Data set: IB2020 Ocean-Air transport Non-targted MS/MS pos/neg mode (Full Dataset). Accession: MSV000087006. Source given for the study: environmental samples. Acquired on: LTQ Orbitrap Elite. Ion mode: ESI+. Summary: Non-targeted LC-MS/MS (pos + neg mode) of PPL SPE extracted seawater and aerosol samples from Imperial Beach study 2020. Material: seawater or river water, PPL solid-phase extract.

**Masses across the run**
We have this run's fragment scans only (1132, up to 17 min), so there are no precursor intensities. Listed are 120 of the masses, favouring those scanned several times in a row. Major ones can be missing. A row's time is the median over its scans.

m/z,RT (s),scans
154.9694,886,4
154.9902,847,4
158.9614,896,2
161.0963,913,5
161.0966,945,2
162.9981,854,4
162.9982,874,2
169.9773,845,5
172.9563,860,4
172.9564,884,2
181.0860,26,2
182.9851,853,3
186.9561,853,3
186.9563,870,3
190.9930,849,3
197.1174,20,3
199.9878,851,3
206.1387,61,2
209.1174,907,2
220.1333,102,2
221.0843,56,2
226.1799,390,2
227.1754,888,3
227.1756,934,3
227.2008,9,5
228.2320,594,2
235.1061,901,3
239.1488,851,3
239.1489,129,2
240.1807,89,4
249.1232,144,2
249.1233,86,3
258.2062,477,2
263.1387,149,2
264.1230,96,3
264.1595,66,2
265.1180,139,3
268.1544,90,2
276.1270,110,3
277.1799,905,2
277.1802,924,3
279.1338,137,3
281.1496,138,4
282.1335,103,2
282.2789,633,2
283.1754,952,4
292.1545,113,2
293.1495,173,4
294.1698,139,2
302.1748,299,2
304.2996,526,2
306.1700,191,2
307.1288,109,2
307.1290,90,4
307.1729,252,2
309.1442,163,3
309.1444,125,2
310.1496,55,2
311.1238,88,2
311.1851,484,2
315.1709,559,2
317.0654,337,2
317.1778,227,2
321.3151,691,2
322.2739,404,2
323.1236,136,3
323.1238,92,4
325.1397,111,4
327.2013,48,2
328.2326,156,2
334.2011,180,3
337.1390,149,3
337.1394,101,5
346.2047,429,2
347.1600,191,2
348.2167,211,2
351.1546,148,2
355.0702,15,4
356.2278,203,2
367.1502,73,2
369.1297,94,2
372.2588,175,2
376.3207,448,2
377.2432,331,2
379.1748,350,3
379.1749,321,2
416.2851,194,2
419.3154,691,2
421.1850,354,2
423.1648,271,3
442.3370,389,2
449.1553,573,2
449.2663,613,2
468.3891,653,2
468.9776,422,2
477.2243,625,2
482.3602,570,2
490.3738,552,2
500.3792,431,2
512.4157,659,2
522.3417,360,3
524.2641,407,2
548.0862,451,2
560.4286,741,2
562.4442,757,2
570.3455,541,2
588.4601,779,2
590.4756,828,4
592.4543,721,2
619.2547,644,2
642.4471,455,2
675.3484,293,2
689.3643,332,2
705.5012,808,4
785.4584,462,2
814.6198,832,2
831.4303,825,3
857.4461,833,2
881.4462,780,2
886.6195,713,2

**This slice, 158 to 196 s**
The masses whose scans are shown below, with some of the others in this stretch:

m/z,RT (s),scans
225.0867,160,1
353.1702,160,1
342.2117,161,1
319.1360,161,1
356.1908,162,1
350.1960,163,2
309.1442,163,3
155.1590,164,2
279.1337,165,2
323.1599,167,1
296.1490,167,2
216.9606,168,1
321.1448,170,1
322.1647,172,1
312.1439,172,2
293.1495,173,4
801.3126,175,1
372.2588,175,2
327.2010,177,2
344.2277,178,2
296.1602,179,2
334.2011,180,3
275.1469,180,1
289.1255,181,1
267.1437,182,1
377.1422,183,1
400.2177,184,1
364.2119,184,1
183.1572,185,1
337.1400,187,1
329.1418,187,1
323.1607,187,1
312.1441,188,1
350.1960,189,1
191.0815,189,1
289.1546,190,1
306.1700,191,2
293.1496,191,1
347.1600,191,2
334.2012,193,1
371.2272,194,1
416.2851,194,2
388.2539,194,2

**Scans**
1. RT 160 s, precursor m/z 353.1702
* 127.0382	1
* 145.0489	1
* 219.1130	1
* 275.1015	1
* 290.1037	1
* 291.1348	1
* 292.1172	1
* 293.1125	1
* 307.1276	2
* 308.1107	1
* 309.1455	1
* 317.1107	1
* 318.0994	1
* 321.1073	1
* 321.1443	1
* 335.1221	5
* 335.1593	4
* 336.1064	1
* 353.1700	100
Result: Precursor loses H2O to 335.1593, C2H7N to 308.1107, C2H6O to 307.1276. By mass alone: 127.0382 C6H7O3+. No confident formula. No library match.

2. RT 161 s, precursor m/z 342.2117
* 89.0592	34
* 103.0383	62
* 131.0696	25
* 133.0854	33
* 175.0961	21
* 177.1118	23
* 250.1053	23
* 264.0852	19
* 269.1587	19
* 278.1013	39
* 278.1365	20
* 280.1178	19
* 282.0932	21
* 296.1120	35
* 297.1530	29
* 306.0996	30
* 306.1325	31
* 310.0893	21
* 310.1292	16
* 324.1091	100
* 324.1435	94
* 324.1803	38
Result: Ion formula probably C14H32NO8+.

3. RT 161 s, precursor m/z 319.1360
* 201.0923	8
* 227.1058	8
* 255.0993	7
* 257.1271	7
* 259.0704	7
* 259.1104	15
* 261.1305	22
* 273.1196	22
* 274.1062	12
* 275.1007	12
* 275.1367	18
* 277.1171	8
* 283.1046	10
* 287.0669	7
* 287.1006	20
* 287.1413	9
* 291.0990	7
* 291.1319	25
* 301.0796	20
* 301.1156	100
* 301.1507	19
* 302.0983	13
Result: Likely calcium adduct ion: CaC12H27N2O3S+.

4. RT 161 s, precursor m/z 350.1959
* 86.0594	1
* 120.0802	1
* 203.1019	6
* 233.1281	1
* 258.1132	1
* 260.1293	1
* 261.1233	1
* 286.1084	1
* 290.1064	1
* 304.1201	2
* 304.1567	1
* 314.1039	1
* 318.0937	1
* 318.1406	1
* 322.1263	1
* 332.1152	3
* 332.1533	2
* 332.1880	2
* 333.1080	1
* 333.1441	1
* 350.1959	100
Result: By mass alone: 120.0802 C8H10N+, 86.0594 C4H8NO+. No confident formula. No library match.

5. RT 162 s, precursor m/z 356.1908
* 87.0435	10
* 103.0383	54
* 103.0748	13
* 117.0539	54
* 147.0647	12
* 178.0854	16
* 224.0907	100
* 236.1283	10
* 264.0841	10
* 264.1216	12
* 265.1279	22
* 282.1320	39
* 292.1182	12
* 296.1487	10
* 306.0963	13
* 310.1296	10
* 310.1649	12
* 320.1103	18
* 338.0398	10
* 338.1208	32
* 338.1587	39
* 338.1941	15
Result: Ion formula probably C14H30NO9+. A better scan would help confirm this.
Peak formulas, by exact mass: 87.0435 = C4H7O2+; 103.0383 = C4H7O3+; 103.0748 = C5H11O2+; 117.0539 = C5H9O3+; 147.0647 = C6H11O4+; 178.0854 = C10H12NO2+; 224.0907 = C11H14NO4+; 265.1279 = C11H21O7+ (C3H9NO2 lost)

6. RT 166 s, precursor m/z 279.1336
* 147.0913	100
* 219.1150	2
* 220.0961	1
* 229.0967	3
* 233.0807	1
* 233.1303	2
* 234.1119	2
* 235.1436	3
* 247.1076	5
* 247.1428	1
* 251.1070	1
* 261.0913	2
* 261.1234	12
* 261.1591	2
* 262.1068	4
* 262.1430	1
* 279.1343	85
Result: Likely alpha-ribazole, Cc1cc2ncn(C3OC(CO)C(O)C3O)c2cc1C (C14H18N2O4, [M+H]+). Likely class: Nucleoside and nucleotide analogues.
Peak formulas, by exact mass: 147.0913 = C9H11N2+ from *n1cnc2cc(C)c(C)cc21; 247.1076 = C13H15N2O3+ (CH4O lost); 261.1234 = C14H17N2O3+ (H2O lost); 279.1343 = C14H19N2O4+ precursor
Possible structures for C14H18N2O4 [M+H]+ (probability): alpha-ribazole, Cc1cc2ncn(C3OC(CO)C(O)C3O)c2cc1C, p=0.81; not listed, p=0.19

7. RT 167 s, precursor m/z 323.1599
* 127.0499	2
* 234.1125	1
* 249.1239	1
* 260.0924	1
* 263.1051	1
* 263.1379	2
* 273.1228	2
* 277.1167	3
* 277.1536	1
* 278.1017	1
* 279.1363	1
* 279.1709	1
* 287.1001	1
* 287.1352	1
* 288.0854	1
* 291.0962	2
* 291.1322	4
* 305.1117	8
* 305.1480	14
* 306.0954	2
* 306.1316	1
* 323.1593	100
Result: Ion formula probably C16H23N2O5+.
Peak formulas, by exact mass: 127.0499 = C5H7N2O2+; 234.1125 = C13H16NO3+ (C3H7NO2 lost); 263.1379 = C14H19N2O3+ (C2H4O2 lost); 273.1228 = C15H17N2O3+; 277.1167 = C14H17N2O4+ (C2H6O lost); 277.1536 = C15H21N2O3+ (CH2O2 lost); 278.1017 = C14H16NO5+ (C2H7N lost); 291.1322 = C15H19N2O4+ (CH4O lost); 305.1480 = C16H21N2O4+ (H2O lost); 306.1316 = C16H20NO5+ (NH3 lost); 323.1593 = C16H23N2O5+ precursor

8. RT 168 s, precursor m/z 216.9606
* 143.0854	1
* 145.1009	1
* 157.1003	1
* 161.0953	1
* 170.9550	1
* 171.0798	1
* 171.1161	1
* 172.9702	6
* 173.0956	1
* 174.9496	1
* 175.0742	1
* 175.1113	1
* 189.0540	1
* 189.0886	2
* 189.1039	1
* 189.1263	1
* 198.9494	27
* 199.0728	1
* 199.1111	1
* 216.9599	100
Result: Ion formula probably C6H6BrN2O2+. This spectrum alone may not be enough to confirm it.
Peak formulas, by exact mass: 172.9702 = C5H6BrN2+ (CO2 lost); 198.9494 = C6H4BrN2O+ (H2O lost); 216.9599 = C6H6BrN2O2+ precursor
Possible structures for C6H5BrN2O2 [M+H]+ (probability): O=C(O)C=Cc1[nH]cnc1Br (in silico), p=0.12; 3-(4-bromo-1H-pyrazol-5-yl)prop-2-enoic acid, O=C(O)C=Cc1[nH]ncc1Br, p=0.07; not listed, p=0.81

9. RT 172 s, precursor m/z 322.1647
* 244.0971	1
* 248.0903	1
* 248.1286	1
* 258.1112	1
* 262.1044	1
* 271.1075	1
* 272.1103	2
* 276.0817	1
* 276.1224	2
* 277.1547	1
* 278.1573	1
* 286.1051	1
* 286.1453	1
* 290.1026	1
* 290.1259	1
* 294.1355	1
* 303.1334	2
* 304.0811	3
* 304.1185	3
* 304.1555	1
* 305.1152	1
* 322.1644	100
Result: Ion formula probably C17H24NO5+. Another ion of the same compound would help confirm this.

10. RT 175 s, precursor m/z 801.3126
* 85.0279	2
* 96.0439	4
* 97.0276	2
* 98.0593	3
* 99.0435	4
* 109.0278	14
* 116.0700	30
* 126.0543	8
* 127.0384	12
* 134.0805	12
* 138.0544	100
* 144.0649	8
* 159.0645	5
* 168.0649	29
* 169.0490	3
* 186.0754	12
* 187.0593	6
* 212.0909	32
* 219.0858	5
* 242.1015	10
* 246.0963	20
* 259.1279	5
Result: Ion formula probably C32H53N2O21+.
Peak formulas, by exact mass: 96.0439 = C5H6NO+; 109.0278 = C6H5O2+; 116.0700 = C5H10NO2+; 126.0543 = C6H8NO2+; 127.0384 = C6H7O3+; 134.0805 = C5H12NO3+; 138.0544 = C7H8NO2+; 144.0649 = C6H10NO3+; 159.0645 = C7H11O4+; 168.0649 = C8H10NO3+; 186.0754 = C8H12NO4+; 187.0593 = C8H11O5+; 212.0909 = C10H14NO4+; 219.0858 = C9H15O6+; 242.1015 = C11H16NO5+; 246.0963 = C10H16NO6+; 259.1279 = C11H19N2O5+

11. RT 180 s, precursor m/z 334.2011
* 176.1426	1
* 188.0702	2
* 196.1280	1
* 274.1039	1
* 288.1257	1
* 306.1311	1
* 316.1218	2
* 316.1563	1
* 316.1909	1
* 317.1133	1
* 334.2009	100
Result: The ion is C19H28NO4+. A better scan would help confirm this.

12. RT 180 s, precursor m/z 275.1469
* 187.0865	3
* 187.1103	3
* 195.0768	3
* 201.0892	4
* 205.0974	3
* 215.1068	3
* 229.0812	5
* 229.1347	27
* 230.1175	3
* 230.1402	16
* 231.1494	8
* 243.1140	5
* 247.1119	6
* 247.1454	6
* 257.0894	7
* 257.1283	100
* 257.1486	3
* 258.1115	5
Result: Likely calcium adduct ion: CaC11H27N2OS+.

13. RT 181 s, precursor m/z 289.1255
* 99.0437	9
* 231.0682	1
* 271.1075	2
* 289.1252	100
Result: Likely formula C11H22O7 ([M+Na]+, ion C11H22NaO7+). Another ion of the same compound would help confirm this.
Peak formulas, by exact mass: 99.0437 = C5H7O2+; 289.1252 = C11H22NaO7+ precursor

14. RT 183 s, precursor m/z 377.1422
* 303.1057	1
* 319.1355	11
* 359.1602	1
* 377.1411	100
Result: Ion formula probably C14H26NaO10+.
Peak formulas, by exact mass: 303.1057 = C13H19O8+; 319.1355 = C12H24NaO8+ (C2H2O2 lost); 377.1411 = C14H26NaO10+ precursor

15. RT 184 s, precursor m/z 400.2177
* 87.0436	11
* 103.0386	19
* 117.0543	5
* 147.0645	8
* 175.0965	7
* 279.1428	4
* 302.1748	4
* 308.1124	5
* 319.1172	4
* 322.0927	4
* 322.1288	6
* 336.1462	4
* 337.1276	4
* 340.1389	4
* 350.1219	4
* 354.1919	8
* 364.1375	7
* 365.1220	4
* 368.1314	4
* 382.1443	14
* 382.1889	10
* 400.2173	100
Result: Likely formula C16H30O10 ([M+NH4]+, ion C16H34NO10+).

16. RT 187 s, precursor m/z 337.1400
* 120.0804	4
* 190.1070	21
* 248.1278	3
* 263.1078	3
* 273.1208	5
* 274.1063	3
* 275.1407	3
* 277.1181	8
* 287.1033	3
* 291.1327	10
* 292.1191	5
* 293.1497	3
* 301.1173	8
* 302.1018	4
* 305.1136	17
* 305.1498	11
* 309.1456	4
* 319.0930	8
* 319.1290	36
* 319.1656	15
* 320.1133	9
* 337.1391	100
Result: Ion formula probably C16H21N2O6+.
Peak formulas, by exact mass: 120.0804 = C8H10N+; 190.1070 = C8H16NO4+; 248.1278 = C14H18NO3+ (C2H3NO3 lost); 273.1208 = C12H19NO6+•; 274.1063 = C15H16NO4+ (CH5NO2 lost); 277.1181 = C14H17N2O4+ (C2H4O2 lost); 291.1327 = C15H19N2O4+ (CH2O2 lost); 293.1497 = C15H21N2O4+ (CO2 lost); 301.1173 = C16H17N2O4+ (2 H2O lost); 302.1018 = C16H16NO5+ (H2O + NH3 lost); 319.1290 = C16H19N2O5+ (H2O lost); 337.1391 = C16H21N2O6+ precursor

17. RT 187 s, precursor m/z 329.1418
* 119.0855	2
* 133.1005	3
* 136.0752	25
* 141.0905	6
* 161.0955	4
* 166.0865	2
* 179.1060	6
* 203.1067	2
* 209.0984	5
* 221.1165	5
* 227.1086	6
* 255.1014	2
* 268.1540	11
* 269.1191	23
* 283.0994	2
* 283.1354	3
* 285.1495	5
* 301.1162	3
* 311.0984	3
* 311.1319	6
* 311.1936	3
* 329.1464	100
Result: Precursor loses CH2O2 to 283.1354, C2H4O2 to 269.1191. By mass alone: 141.0905 C8H13O2+, 136.0752 C8H10NO+, 133.1005 C10H13+, 119.0855 C9H11+. No confident formula. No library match.

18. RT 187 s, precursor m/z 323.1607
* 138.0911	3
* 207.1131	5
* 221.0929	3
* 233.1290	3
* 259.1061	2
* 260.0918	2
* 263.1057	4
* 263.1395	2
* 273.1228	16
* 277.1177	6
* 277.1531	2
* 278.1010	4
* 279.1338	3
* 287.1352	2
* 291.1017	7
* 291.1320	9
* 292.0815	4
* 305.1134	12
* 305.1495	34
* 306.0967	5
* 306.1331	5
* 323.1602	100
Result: Ion formula probably C16H23N2O5+.
Peak formulas, by exact mass: 138.0911 = C8H12NO+; 259.1061 = C14H15N2O3+; 260.0918 = C14H14NO4+; 273.1228 = C15H17N2O3+; 277.1177 = C14H17N2O4+ (C2H6O lost); 277.1531 = C15H21N2O3+ (CH2O2 lost); 278.1010 = C14H16NO5+ (C2H7N lost); 279.1338 = C14H19N2O4+ (C2H4O lost); 291.1320 = C15H19N2O4+ (CH4O lost); 305.1495 = C16H21N2O4+ (H2O lost); 306.1331 = C16H20NO5+ (NH3 lost); 323.1602 = C16H23N2O5+ precursor

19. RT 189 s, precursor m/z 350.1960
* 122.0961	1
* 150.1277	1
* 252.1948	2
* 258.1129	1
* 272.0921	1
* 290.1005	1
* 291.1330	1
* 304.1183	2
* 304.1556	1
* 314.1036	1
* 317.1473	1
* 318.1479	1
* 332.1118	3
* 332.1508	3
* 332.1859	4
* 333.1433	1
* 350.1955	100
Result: By mass alone: 150.1277 C10H16N+, 122.0961 C8H12N+. No confident formula. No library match.

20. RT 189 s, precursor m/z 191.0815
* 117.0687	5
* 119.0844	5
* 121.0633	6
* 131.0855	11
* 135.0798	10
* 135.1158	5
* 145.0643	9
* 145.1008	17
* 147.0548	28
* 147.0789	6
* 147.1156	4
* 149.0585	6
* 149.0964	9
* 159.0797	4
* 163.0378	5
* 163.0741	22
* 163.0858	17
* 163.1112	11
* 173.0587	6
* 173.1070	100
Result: Precursor loses CO to 163.0858. By mass alone: 135.0798 C9H11O+, 119.0844 C9H11+, 117.0687 C9H9+. No confident formula. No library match.

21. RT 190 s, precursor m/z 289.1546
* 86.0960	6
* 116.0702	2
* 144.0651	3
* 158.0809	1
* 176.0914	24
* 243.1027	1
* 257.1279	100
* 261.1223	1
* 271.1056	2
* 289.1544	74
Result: [M+H]+ of C16H20N2O3; best candidate, uncertain: COC(=O)c1ccc(C)cc1C1=NC(C)(C(C)C)C(=O)N1.
Peak formulas, by exact mass: 86.0960 = C5H12N+; 257.1279 = C15H17N2O2+ (CH4O lost); 289.1544 = C16H21N2O3+ precursor
Possible structures for C16H20N2O3 [M+H]+ (probability): COC(=O)c1ccc(C)cc1C1=NC(C)(C(C)C)C(=O)N1, p=0.59; Imazamethabenz methyl (meta), COC(=O)c1cc(C)ccc1C1=NC(C)(C(C)C)C(=O)N1, p=0.16; Rollipyrrole, C=CC1=C(C)C(=O)NC1(C=C1NC(=O)C(CC)=C1C)OC, p=0.06; CCC1=C(C)C(=O)NC1=Cc1[nH]c(C)c(C(=O)OC)c1C, p=0.04; not listed, p=0.15

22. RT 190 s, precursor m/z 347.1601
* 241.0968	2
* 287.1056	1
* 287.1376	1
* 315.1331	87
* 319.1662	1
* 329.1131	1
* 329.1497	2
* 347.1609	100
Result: Precursor loses CH4O to 315.1331. Ranked ion formulas (unconfirmed): C18H23N2O5+, score 0.70; C16H28O6P+, score 0.26. If right, neutral C18H22N2O5, [M+H]+. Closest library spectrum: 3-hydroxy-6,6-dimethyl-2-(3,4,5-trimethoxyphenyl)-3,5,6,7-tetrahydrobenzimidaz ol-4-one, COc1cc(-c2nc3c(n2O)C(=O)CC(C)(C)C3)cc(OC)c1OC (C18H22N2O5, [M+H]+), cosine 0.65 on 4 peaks; too weak to name it.

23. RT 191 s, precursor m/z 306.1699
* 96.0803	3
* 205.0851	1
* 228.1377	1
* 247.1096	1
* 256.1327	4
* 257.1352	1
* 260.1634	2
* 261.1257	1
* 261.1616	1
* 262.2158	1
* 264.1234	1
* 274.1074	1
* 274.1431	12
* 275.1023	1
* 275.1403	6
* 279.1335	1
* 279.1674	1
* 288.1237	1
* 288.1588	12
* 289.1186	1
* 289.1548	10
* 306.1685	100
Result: Likely formula C17H23NO4 ([M+H]+, ion C17H24NO4+).
Peak formulas, by exact mass: 96.0803 = C6H10N+; 205.0851 = C12H13O3+; 228.1377 = C15H18NO+ (C2H6O3 lost); 256.1327 = C16H18NO2+; 260.1634 = C16H22NO2+ (CH2O2 lost); 274.1431 = C16H20NO3+ (CH4O lost); 288.1588 = C17H22NO3+ (H2O lost); 306.1685 = C17H24NO4+ precursor
Possible structures for C17H23NO4 [M+H]+ (probability): COC1CC=C2CCN3CCCC4(O)COC(=O)C=C4C23C1, p=0.22; COC1CC=C2CCN3CCCC4(CO)OC(=O)C=C4C23C1, p=0.08; not listed, p=0.70

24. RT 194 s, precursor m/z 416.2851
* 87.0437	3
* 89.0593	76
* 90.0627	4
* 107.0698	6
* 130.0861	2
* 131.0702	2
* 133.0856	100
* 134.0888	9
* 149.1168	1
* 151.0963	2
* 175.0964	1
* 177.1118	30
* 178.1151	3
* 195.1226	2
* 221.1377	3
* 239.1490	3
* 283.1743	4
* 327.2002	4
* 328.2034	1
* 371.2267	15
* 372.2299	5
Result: Likely formula C18H38O9 ([M+NH4]+, ion C18H42NO9+). Likely class: Organooxygen compounds.
Peak formulas, by exact mass: 89.0593 = C4H9O2+; 107.0698 = C4H11O3+; 133.0856 = C6H13O3+; 177.1118 = C8H17O4+; 283.1743 = C12H27O7+; 327.2002 = C14H31O8+ (C4H11NO lost); 371.2267 = C16H35O9+ (C2H7N lost)
Possible structures for C18H38O9 [M+NH4]+ (probability): 3,6,9,12,15,18,21,24-octaoxahexacosan-1-ol, CCOCCOCCOCCOCCOCCOCCOCCOCCO, p=0.41; not listed, p=0.59

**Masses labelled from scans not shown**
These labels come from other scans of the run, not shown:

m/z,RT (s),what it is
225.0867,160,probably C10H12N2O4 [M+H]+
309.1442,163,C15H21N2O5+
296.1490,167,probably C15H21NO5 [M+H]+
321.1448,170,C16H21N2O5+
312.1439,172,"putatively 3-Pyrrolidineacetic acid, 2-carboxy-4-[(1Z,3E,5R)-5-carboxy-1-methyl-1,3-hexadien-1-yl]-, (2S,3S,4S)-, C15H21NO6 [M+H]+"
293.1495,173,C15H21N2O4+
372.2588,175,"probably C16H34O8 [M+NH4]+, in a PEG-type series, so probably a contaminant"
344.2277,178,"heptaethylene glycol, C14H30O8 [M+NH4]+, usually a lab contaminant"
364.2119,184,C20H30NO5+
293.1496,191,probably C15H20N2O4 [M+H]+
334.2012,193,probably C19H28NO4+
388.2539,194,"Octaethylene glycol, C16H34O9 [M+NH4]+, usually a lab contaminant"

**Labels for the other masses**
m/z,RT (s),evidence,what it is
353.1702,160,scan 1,unassigned
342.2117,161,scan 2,tentatively C14H32NO8+
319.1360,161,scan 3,probably a calcium adduct ion
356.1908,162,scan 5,tentatively C14H30NO9+
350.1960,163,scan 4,unassigned
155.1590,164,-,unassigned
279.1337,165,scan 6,"likely alpha-ribazole, C14H18N2O4 [M+H]+"
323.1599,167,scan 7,tentatively C16H23N2O5+
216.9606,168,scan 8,tentatively C6H6BrN2O2+
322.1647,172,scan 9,tentatively C17H24NO5+
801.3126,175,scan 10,tentatively C32H53N2O21+
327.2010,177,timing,"probably [M+H]+ of the molecule that gives 344.2277 (heptaethylene glycol), usually a lab contaminant"
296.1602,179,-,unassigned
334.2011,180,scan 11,probably C19H28NO4+
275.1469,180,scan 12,probably a calcium adduct ion
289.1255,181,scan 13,probably C11H22O7 [M+Na]+
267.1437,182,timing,probably [M+H]+ of the molecule that gives 289.1255 (C11H22O7)
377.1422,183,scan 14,tentatively C14H26NaO10+
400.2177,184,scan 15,probably C16H30O10 [M+NH4]+
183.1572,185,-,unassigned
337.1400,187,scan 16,tentatively C16H21N2O6+
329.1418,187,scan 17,unassigned
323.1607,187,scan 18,tentatively C16H23N2O5+
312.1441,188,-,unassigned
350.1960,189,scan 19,unassigned
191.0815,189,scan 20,unassigned
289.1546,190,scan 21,"tentatively COC(=O)c1ccc(C)cc1C1=NC(C)(C(C)C)C(=O)N1, C16H20N2O3 [M+H]+"
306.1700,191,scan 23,probably C17H23NO4 [M+H]+
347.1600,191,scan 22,unassigned
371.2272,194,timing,"probably [M+H]+ of the molecule that gives 388.2539 (Octaethylene glycol), usually a lab contaminant"
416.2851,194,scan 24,"probably C18H38O9 [M+NH4]+, in a PEG-type series, so probably a contaminant"

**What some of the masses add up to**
- At 178 s, 2 masses probably come from one molecule, heptaethylene glycol (C14H30O8), usually a lab contaminant: 344.2277 [M+NH4]+ and 327.2010 [M+H]+.
- At 181 s, 2 masses probably come from one molecule, C11H22O7: 289.1255 [M+Na]+ and 267.1437 [M+H]+.
- At 194 s, 2 masses probably come from one molecule, Octaethylene glycol (C16H34O9), usually a lab contaminant: 388.2539 [M+NH4]+ and 371.2272 [M+H]+.